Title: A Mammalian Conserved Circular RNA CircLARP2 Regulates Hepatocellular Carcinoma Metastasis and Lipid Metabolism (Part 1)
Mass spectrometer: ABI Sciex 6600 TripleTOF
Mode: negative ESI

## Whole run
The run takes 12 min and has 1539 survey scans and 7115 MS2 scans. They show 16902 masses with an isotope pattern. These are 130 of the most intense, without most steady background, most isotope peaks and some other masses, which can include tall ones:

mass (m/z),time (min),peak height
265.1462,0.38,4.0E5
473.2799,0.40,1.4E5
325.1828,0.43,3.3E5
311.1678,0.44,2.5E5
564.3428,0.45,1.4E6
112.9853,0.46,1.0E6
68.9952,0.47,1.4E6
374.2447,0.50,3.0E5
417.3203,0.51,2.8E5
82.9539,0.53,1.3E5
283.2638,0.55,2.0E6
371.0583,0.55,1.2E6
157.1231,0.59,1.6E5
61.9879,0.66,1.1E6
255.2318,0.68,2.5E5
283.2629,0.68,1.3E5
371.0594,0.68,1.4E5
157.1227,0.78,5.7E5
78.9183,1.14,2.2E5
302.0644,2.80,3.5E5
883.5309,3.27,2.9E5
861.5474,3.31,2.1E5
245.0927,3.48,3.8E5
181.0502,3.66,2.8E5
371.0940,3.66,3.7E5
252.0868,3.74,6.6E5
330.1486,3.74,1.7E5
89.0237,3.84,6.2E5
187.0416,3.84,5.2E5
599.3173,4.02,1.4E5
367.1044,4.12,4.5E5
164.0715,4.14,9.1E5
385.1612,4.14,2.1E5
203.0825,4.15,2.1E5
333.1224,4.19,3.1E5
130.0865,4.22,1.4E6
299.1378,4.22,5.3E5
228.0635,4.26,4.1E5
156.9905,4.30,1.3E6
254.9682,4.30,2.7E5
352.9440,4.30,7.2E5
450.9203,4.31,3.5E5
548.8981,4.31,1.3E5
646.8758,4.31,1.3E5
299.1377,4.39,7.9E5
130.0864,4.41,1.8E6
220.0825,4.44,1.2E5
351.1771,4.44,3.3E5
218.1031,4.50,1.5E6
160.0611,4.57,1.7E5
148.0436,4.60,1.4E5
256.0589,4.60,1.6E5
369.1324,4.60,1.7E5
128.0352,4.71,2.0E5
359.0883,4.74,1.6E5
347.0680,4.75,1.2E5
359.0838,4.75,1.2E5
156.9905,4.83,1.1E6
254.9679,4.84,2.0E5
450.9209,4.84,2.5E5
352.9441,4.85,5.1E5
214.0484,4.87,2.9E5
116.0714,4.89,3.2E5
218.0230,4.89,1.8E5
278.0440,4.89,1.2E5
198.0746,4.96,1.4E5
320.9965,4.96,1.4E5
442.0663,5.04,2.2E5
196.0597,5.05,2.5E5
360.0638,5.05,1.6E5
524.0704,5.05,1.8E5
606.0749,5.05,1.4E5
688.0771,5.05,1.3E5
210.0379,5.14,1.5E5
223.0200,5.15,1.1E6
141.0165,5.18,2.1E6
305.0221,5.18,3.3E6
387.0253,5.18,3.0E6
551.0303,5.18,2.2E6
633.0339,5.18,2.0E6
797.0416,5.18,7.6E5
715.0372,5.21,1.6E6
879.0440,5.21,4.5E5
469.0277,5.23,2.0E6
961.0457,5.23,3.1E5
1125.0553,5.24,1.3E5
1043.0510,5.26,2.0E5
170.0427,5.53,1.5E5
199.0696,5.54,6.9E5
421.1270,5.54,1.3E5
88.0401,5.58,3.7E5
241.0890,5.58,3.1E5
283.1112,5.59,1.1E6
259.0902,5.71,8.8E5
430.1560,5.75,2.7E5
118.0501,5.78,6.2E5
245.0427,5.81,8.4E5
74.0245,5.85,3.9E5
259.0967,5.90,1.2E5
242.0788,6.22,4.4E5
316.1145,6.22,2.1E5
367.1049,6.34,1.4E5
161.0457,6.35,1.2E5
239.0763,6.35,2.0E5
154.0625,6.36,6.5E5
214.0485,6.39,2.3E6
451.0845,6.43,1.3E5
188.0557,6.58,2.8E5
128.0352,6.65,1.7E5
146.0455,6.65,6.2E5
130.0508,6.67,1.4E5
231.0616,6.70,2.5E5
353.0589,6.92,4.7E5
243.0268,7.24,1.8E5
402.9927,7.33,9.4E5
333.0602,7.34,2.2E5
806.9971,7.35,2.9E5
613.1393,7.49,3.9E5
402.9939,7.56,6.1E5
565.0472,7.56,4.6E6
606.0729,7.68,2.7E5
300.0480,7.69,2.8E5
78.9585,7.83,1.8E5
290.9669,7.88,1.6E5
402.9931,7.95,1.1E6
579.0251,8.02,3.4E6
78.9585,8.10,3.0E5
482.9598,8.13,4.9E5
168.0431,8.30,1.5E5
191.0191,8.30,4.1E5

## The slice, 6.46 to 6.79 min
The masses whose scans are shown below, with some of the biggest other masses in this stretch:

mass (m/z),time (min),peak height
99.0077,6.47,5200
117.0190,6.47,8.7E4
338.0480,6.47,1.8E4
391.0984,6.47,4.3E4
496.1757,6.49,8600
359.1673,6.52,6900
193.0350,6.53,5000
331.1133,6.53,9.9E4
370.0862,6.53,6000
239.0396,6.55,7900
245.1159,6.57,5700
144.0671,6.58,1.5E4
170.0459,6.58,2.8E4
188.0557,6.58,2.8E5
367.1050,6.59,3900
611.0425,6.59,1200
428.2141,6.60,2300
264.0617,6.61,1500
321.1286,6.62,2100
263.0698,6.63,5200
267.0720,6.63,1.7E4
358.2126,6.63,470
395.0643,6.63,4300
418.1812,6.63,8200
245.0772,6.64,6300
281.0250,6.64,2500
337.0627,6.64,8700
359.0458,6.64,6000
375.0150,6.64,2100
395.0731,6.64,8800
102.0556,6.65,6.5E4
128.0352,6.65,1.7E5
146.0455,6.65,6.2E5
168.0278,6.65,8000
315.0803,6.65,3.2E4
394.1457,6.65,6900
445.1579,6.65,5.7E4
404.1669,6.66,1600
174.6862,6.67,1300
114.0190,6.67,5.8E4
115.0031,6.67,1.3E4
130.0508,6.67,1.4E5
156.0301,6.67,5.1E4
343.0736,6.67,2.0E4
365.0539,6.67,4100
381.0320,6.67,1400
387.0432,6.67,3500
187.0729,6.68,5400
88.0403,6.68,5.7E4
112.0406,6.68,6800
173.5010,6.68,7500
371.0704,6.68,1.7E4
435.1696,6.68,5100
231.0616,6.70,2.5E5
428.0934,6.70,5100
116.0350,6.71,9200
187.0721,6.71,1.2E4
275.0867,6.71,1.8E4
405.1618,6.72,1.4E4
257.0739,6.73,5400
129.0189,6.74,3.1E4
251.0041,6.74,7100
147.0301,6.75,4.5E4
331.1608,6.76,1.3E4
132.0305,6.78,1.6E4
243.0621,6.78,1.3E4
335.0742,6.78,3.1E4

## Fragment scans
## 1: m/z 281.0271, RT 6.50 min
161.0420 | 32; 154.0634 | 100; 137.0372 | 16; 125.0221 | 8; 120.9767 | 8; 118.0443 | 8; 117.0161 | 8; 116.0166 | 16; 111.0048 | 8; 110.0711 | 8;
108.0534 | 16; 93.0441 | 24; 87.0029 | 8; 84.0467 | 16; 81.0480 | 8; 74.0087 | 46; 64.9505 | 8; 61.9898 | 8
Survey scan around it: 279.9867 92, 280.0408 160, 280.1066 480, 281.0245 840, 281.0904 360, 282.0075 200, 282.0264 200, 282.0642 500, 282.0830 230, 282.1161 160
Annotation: [M-H]- of C8H14N2O5S2; best candidate, uncertain: n-monoacetylcystine, CC(=O)NC(CSSCC(N)C(=O)O)C(=O)O. (p = 0.66).
Fragment ions: 125.0221 C2H9N2S2-; 116.0166 C4H6NOS-; 87.0029 C2H3N2S-; 84.0467 C4H6NO-
Ranked candidates for C8H14N2O5S2 [M-H]-: n-monoacetylcystine, CC(=O)NC(CSSCC(N)C(=O)O)C(=O)O (0.66); not listed (0.34)

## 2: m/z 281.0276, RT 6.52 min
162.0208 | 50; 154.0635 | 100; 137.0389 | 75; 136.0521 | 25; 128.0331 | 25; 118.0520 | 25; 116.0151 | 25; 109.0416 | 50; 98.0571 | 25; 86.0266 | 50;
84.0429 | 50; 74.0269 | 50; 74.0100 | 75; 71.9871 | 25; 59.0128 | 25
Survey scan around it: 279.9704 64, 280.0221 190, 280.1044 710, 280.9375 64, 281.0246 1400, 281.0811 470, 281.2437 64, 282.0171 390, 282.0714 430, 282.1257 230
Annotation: [M-H]- of C8H14N2O5S2; best candidate, uncertain: n-monoacetylcystine, CC(=O)NC(CSSCC(N)C(=O)O)C(=O)O. (p = 0.60). Class: Carboxylic acids and derivatives. This scan alone may not settle the call.
Fragment ions: 137.0389 C3H9N2O2S-; 118.0520 C4H8NO3-; 109.0416 C5H5N2O-; 59.0128 C2H3O2-
Ranked candidates for C8H14N2O5S2 [M-H]-: n-monoacetylcystine, CC(=O)NC(CSSCC(N)C(=O)O)C(=O)O (0.60); CC(SSCC(N)C(=O)O)C(=O)NCC(=O)O (0.04); CC(=O)C(SSCC(N)C(=O)O)C(N)C(=O)O (0.04); not listed (0.32)

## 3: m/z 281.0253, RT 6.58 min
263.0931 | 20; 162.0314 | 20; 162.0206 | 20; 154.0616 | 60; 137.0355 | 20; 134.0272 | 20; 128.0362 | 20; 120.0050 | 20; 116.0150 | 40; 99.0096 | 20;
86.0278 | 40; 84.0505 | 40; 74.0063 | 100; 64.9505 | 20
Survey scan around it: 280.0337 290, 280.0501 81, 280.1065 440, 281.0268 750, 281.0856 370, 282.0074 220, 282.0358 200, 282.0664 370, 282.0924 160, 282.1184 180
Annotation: [M-H]- of C8H14N2O5S2; best candidate, uncertain: n-monoacetylcystine, CC(=O)NC(CSSCC(N)C(=O)O)C(=O)O. This scan alone may not settle the call. (p = 0.59).
Fragment ions: 137.0355 C6H5N2O2-; 134.0272 C4H8NO2S-; 128.0362 C5H6NO3-; 99.0096 C4H3O3-; 74.0063 C2H4NS-
Ranked candidates for C8H14N2O5S2 [M-H]-: n-monoacetylcystine, CC(=O)NC(CSSCC(N)C(=O)O)C(=O)O (0.59); not listed (0.41)

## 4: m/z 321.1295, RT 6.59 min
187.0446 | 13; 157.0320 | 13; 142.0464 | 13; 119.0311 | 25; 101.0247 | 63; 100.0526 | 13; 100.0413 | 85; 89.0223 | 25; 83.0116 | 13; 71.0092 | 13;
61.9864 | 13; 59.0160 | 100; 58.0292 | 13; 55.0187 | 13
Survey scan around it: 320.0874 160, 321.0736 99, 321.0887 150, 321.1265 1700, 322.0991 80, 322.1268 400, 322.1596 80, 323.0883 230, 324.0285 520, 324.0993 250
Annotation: By mass alone: 101.0247 C4H5O3-, 100.0413 C4H6NO2-, 58.0292 C2H4NO-, 55.0187 C3H3O-.

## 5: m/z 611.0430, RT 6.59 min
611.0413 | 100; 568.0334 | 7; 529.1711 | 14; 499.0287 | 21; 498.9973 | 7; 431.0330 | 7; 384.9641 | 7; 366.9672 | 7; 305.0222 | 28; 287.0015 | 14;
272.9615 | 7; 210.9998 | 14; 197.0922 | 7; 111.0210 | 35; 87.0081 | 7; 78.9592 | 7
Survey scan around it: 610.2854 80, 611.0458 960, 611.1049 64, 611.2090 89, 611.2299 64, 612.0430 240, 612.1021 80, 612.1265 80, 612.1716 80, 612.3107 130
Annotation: [M-H]- of C18H22N4O16P2; best candidate, uncertain: O=c1ccn(C2OC3COP(=O)(O)OC4C(COP(=O)(O)OC3C2O)OC(n2ccc(=O)[nH]c2=O)C4O)c(=O)[nH]1. (p = 0.66).
Fragment ions: 611.0413 C18H21N4O16P2- precursor; 568.0334 C17H20N3O15P2-; 499.0287 C13H17N4O13P2-; 197.0922 C9H13N2O3-; 87.0081 C3H3O3-; 78.9592 O3P-
Ranked candidates for C18H22N4O16P2 [M-H]-: O=c1ccn(C2OC3COP(=O)(O)OC4C(COP(=O)(O)OC3C2O)OC(n2ccc(=O)[nH]c2=O)C4O)c(=O)[nH]1 (0.66); not listed (0.34)

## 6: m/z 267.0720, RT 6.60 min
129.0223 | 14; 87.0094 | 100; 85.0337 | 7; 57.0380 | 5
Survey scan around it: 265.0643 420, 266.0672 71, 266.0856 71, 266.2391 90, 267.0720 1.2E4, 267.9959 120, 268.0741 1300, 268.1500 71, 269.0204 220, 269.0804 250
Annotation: [M-H]- of C9H16O9; best candidate, uncertain: deamino-beta-neuraminic acid, O=C(O)C1(O)CC(O)C(O)C(C(O)C(O)CO)O1. (p = 0.63).
Fragment ions: 87.0094 C3H3O3-
Ranked candidates for C9H16O9 [M-H]-: deamino-beta-neuraminic acid, O=C(O)C1(O)CC(O)C(O)C(C(O)C(O)CO)O1 (0.63); siaX, O=C(O)C(=O)CC(O)C(O)C(O)C(O)C(O)CO (0.18); not listed (0.19)

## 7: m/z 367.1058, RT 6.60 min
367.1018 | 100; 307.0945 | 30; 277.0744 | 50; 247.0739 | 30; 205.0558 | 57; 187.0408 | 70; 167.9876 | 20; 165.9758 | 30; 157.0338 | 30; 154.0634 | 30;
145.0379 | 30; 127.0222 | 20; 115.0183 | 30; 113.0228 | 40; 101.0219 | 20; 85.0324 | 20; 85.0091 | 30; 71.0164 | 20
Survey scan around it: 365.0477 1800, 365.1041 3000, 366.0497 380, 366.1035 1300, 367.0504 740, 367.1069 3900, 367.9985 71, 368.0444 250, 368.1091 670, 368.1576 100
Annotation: Mass differences fit C6H12O6 to 187.0408.

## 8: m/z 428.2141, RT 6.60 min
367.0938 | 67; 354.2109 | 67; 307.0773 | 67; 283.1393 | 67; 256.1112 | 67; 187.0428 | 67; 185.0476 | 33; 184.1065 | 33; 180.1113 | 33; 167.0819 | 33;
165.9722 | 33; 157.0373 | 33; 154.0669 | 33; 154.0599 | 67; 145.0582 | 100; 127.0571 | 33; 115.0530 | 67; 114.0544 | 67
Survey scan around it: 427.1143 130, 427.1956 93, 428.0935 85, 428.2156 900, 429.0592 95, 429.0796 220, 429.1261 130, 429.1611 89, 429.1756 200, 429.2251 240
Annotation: C18H30N5O7-; most likely C18H31N5O7 as [M-H]-. No structure assigned. This scan alone may not settle the call. (p = 0.87).
Fragment ions: 283.1393 C12H19N4O4-; 185.0476 C9H5N4O-; 167.0819 C8H11N2O2-; 157.0373 C4H5N4O3-; 154.0669 C11H8N-

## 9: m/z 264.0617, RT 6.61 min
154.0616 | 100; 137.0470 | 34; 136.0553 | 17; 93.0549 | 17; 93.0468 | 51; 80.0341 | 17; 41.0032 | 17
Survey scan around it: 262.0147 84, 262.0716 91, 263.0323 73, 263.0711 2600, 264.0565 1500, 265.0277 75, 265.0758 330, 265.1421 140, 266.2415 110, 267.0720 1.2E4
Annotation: [M-H]- of C9H10F3N3O3; best candidate, uncertain: O=C(CC(F)(F)F)NC(Cc1cnc[nH]1)C(=O)O. This scan alone may not settle the call. (p = 0.51).
Fragment ions: 154.0616 C6H8N3O2-; 93.0549 C3H9O3-; 80.0341 CH6NO3-; 41.0032 C2HO-
Ranked candidates for C9H10F3N3O3 [M-H]-: O=C(CC(F)(F)F)NC(Cc1cnc[nH]1)C(=O)O (0.51); not listed (0.49)

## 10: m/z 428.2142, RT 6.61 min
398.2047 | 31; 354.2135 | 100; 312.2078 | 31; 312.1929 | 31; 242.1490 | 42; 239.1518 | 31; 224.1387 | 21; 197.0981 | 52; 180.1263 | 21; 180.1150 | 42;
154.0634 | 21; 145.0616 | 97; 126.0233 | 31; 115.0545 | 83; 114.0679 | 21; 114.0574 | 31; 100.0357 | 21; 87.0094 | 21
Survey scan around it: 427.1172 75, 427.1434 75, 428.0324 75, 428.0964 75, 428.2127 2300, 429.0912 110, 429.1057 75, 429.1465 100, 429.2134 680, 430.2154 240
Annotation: C18H30N5O7-; most likely C18H31N5O7 as [M-H]-. No structure assigned. This scan alone may not settle the call. (p = 0.86).
Fragment ions: 398.2047 C17H28N5O6-; 354.2135 C16H28N5O4-; 312.1929 C15H26N3O4-; 224.1387 C11H18N3O2-; 197.0981 C14H13O-; 180.1263 C8H14N5-; 180.1150 C9H14N3O-; 145.0616 C5H9N2O3-; 115.0545 C9H7-; 114.0679 C4H8N3O-; 114.0574 C5H8NO2-; 87.0094 C3H3O3-

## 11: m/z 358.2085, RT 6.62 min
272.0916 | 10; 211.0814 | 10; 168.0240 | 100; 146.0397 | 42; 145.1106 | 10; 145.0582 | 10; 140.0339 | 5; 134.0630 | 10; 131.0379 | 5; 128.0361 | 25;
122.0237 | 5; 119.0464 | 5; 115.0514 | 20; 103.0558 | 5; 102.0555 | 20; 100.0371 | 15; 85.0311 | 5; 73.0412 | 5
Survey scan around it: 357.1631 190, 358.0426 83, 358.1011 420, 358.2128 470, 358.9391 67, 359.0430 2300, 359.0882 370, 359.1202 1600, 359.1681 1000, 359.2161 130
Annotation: By mass alone: 102.0555 C4H8NO2-, 73.0412 C2H5N2O-.

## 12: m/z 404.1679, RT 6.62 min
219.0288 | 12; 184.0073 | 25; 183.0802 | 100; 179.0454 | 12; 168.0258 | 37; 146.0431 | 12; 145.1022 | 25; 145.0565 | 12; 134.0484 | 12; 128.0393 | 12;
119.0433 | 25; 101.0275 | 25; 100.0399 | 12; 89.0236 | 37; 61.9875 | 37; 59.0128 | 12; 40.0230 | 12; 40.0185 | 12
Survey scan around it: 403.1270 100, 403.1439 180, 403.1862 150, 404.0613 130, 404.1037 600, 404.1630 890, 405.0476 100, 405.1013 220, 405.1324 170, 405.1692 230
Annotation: By mass alone: 145.1022 C11H13-, 89.0236 C3H5O3-, 59.0128 C2H3O2-, 40.0185 C2H2N-.

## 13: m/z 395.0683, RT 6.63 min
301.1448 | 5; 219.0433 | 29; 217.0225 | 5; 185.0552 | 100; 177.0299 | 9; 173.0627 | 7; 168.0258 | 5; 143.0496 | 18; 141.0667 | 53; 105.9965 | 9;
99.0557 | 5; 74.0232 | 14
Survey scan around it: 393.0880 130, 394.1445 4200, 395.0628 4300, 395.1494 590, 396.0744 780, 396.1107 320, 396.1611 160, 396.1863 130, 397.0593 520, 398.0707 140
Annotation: Tentative formulas, best first: C15H15N4O7S- 0.09.

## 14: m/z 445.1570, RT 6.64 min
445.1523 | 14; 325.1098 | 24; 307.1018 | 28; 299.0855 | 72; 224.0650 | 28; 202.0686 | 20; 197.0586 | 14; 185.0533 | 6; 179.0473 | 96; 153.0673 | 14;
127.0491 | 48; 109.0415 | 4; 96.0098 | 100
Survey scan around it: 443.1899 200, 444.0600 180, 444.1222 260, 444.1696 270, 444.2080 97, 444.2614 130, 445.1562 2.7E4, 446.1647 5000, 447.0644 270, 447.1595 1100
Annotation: Likely metal adduct ion. (p = 0.53)

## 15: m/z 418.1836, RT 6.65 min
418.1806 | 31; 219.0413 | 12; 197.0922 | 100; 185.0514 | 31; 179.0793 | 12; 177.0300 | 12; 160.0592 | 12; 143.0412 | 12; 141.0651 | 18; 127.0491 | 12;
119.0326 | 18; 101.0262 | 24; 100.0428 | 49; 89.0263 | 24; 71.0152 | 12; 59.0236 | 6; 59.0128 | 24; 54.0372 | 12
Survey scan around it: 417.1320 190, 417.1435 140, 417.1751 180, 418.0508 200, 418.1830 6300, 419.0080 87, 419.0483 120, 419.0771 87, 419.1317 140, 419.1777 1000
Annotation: C17H28N3O9-; most likely C17H29N3O9 as [M-H]-. No structure assigned. (p = 0.79).
Fragment ions: 418.1806 C17H28N3O9- precursor; 219.0413 C10H7N2O4-; 197.0922 C9H13N2O3-; 177.0300 C8H5N2O3-; 71.0152 C3H3O2-
Ranked candidates for C17H29N3O9 [M-H]-: CC(=O)NC1C(OC(C)C(N)C(=O)N2CCCC2C(=O)O)OC(CO)C(O)C1O (in silico) (0.11); CC(=O)NC1C(OC(C)C(NC(=O)C2CCCN2)C(=O)O)OC(CO)C(O)C1O (in silico) (0.07); not listed (0.82)

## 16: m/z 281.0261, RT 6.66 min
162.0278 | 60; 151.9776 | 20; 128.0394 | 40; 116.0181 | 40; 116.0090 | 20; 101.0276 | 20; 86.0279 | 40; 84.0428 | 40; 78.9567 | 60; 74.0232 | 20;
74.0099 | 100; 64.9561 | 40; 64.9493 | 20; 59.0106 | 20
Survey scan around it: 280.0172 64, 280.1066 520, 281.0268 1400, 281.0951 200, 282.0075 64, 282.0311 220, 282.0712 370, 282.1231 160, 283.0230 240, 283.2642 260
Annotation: Best ion formula, uncertain: C8H13N2O5S2-.

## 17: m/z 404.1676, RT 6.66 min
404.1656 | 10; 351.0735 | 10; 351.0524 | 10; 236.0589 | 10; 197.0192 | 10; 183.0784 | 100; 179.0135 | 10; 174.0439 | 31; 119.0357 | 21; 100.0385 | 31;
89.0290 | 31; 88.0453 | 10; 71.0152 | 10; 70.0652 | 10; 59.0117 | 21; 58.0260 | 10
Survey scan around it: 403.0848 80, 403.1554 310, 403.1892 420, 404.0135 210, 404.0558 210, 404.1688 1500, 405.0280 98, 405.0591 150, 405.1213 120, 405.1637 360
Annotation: By mass alone: 71.0152 C3H3O2-, 70.0652 C4H8N-.

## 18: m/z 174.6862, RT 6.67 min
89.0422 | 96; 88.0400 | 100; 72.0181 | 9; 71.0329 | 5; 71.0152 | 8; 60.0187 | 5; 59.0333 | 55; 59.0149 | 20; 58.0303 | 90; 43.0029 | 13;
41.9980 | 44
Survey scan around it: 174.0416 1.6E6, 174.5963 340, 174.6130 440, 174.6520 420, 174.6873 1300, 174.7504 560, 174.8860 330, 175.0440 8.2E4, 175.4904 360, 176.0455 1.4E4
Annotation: No confident match or formula. The spectrum may be mixed.

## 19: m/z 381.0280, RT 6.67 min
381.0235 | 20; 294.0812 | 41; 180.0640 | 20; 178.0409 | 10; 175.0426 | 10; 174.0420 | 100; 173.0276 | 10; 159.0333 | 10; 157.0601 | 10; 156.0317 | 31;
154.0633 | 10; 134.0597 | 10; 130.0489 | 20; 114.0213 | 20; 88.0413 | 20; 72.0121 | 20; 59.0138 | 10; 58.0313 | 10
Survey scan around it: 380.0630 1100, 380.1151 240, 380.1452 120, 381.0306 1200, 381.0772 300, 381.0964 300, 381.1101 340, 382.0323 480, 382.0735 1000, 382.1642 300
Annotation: By mass alone: 88.0413 C3H6NO2-, 59.0138 C2H3O2-.

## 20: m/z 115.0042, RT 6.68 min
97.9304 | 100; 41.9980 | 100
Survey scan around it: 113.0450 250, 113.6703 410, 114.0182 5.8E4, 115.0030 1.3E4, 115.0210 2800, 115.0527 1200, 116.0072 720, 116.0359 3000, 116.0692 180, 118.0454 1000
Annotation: Best ion formula, uncertain: C4H3O4-. Possibly formed in the source. Much of the strong signal is not assigned to this ion.

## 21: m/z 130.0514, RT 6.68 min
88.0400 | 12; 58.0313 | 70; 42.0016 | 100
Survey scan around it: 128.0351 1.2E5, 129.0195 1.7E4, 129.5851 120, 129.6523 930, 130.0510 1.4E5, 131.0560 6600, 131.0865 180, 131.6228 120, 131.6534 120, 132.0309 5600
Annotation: Best ion formula, uncertain: C5H8NO3-. This ion alone may not settle the call. Much of the strong signal is not assigned to this ion.

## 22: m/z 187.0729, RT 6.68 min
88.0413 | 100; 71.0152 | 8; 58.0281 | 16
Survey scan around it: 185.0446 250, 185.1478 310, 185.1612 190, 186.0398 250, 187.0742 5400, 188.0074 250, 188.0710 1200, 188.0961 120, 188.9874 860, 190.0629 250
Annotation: C7H11N2O4-; most likely C7H12N2O4 as [M-H]-. No structure assigned. (p = 0.99). Class: Carboxylic acids and derivatives.
Fragment ions: 88.0413 C3H6NO2-; 71.0152 C3H3O2-

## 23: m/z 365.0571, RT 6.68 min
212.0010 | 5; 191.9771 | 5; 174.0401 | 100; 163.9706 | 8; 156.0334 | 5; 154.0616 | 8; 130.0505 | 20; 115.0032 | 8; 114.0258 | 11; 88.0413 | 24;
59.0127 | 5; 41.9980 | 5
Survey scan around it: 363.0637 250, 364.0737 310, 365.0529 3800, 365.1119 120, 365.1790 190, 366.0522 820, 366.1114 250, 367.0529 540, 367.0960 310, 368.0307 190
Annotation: By mass alone: 115.0032 C4H3O4-, 88.0413 C3H6NO2-, 59.0127 C2H3O2-.

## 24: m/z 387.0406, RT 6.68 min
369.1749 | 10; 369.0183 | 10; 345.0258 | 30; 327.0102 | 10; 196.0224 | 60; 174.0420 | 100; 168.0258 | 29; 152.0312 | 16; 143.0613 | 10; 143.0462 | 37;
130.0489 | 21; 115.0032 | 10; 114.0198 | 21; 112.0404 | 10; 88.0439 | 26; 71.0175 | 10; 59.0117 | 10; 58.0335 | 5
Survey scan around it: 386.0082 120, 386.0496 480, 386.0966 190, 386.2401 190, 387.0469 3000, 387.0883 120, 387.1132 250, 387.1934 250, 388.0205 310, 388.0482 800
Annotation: By mass alone: 115.0032 C4H3O4-, 114.0198 C4H4NO3-, 112.0404 C5H6NO2-.

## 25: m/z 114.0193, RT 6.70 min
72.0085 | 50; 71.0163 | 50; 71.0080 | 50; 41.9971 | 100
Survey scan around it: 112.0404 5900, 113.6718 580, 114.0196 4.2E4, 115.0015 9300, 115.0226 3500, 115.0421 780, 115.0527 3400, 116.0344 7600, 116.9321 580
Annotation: The ion is C4H4NO3-.

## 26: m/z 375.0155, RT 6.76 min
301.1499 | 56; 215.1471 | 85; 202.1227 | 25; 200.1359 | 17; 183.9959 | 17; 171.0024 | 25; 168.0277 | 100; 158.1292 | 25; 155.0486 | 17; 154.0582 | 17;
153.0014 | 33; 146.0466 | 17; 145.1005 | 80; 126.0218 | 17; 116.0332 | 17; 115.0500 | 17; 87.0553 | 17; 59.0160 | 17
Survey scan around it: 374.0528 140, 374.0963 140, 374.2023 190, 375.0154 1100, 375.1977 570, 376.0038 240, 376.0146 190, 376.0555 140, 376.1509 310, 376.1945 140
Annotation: By mass alone: 115.0500 C4H7N2O2-, 87.0553 C3H7N2O-.

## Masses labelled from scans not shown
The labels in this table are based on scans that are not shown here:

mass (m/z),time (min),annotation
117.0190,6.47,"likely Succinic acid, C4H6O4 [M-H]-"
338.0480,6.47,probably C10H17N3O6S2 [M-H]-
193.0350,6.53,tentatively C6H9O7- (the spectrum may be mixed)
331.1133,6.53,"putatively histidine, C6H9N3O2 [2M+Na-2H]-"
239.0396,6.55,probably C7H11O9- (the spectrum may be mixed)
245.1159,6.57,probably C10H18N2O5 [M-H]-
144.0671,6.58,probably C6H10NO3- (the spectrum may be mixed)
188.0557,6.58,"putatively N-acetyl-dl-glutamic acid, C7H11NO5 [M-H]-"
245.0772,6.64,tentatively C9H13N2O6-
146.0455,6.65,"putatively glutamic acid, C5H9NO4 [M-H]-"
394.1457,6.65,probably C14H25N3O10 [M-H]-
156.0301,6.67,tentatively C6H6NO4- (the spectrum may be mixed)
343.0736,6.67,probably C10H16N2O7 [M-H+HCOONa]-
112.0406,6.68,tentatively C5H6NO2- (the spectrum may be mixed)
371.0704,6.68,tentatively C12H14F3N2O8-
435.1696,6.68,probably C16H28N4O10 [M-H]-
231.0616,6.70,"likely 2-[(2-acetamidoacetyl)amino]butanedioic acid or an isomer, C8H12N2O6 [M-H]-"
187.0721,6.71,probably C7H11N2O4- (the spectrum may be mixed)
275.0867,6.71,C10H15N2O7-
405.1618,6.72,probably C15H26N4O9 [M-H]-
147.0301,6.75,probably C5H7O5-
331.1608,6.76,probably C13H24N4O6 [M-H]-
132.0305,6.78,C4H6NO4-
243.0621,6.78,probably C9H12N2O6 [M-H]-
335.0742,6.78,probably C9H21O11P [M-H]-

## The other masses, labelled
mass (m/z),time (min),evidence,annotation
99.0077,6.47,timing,probably [M-H-H2O]- of the molecule that gives 117.0190 (likely Succinic acid)
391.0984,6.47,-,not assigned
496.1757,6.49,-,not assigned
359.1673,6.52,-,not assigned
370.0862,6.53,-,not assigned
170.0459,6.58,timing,probably [M-H-H2O]- of the molecule that gives 188.0557 (putatively N-acetyl-dl-glutamic acid)
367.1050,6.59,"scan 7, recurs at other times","not assigned (perhaps background, or a peak's tail)"
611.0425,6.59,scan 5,"tentatively O=c1ccn(C2OC3COP(=O)(O)OC4C(COP(=O)(O)OC3C2O)OC(n2ccc(=O)[nH]c2=O)C4O)c(=O)[nH]1, C18H22N4O16P2 [M-H]-"
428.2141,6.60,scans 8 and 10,probably C18H31N5O7 [M-H]-
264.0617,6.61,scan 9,"tentatively O=C(CC(F)(F)F)NC(Cc1cnc[nH]1)C(=O)O, C9H10F3N3O3 [M-H]-"
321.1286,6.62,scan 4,not assigned
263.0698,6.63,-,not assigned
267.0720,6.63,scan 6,"tentatively deamino-beta-neuraminic acid, C9H16O9 [M-H]-"
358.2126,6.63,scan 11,not assigned
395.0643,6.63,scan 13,not assigned
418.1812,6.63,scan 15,probably C17H29N3O9 [M-H]-
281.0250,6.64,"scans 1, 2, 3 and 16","tentatively n-monoacetylcystine, C8H14N2O5S2 [M-H]-"
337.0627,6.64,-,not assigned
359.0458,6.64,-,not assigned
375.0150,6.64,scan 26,not assigned
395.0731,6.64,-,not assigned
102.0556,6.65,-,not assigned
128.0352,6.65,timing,probably [M-H-H2O]- of the molecule that gives 146.0455 (putatively glutamic acid)
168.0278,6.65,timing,probably [M+Na-2H]- of the molecule that gives 146.0455 (putatively glutamic acid)
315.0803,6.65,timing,probably [2M+Na-2H]- of the molecule that gives 146.0455 (putatively glutamic acid)
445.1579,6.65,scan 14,probably a metal adduct ion
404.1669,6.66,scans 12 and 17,not assigned
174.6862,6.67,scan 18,not assigned
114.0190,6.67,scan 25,probably C4H4NO3-
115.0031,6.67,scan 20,tentatively C4H3O4- (the spectrum may be mixed)
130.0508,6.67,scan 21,tentatively C5H8NO3- (the spectrum may be mixed)
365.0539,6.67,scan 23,not assigned
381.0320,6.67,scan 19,not assigned
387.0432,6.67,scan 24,not assigned
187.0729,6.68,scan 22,probably C7H12N2O4 [M-H]-
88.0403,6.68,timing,probably an in-source fragment of the molecule that gives 130.0508 (tentatively C5H8NO3-)
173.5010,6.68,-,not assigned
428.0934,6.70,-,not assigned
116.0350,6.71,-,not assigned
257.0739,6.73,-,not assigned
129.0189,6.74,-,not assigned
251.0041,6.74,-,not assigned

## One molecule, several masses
- At 6.47 min, 2 masses probably come from one molecule, likely Succinic acid (C4H6O4): 117.0190 [M-H]- and 99.0077 [M-H-H2O]-.
- At 6.58 min, 2 masses probably come from one molecule, putatively N-acetyl-dl-glutamic acid (C7H11NO5): 188.0557 [M-H]- and 170.0459 [M-H-H2O]-.
- At 6.65 min, 4 masses probably come from one molecule, putatively glutamic acid (C5H9NO4): 146.0455 [M-H]-, 168.0278 [M+Na-2H]-, 128.0352 [M-H-H2O]- and 315.0803 [2M+Na-2H]-.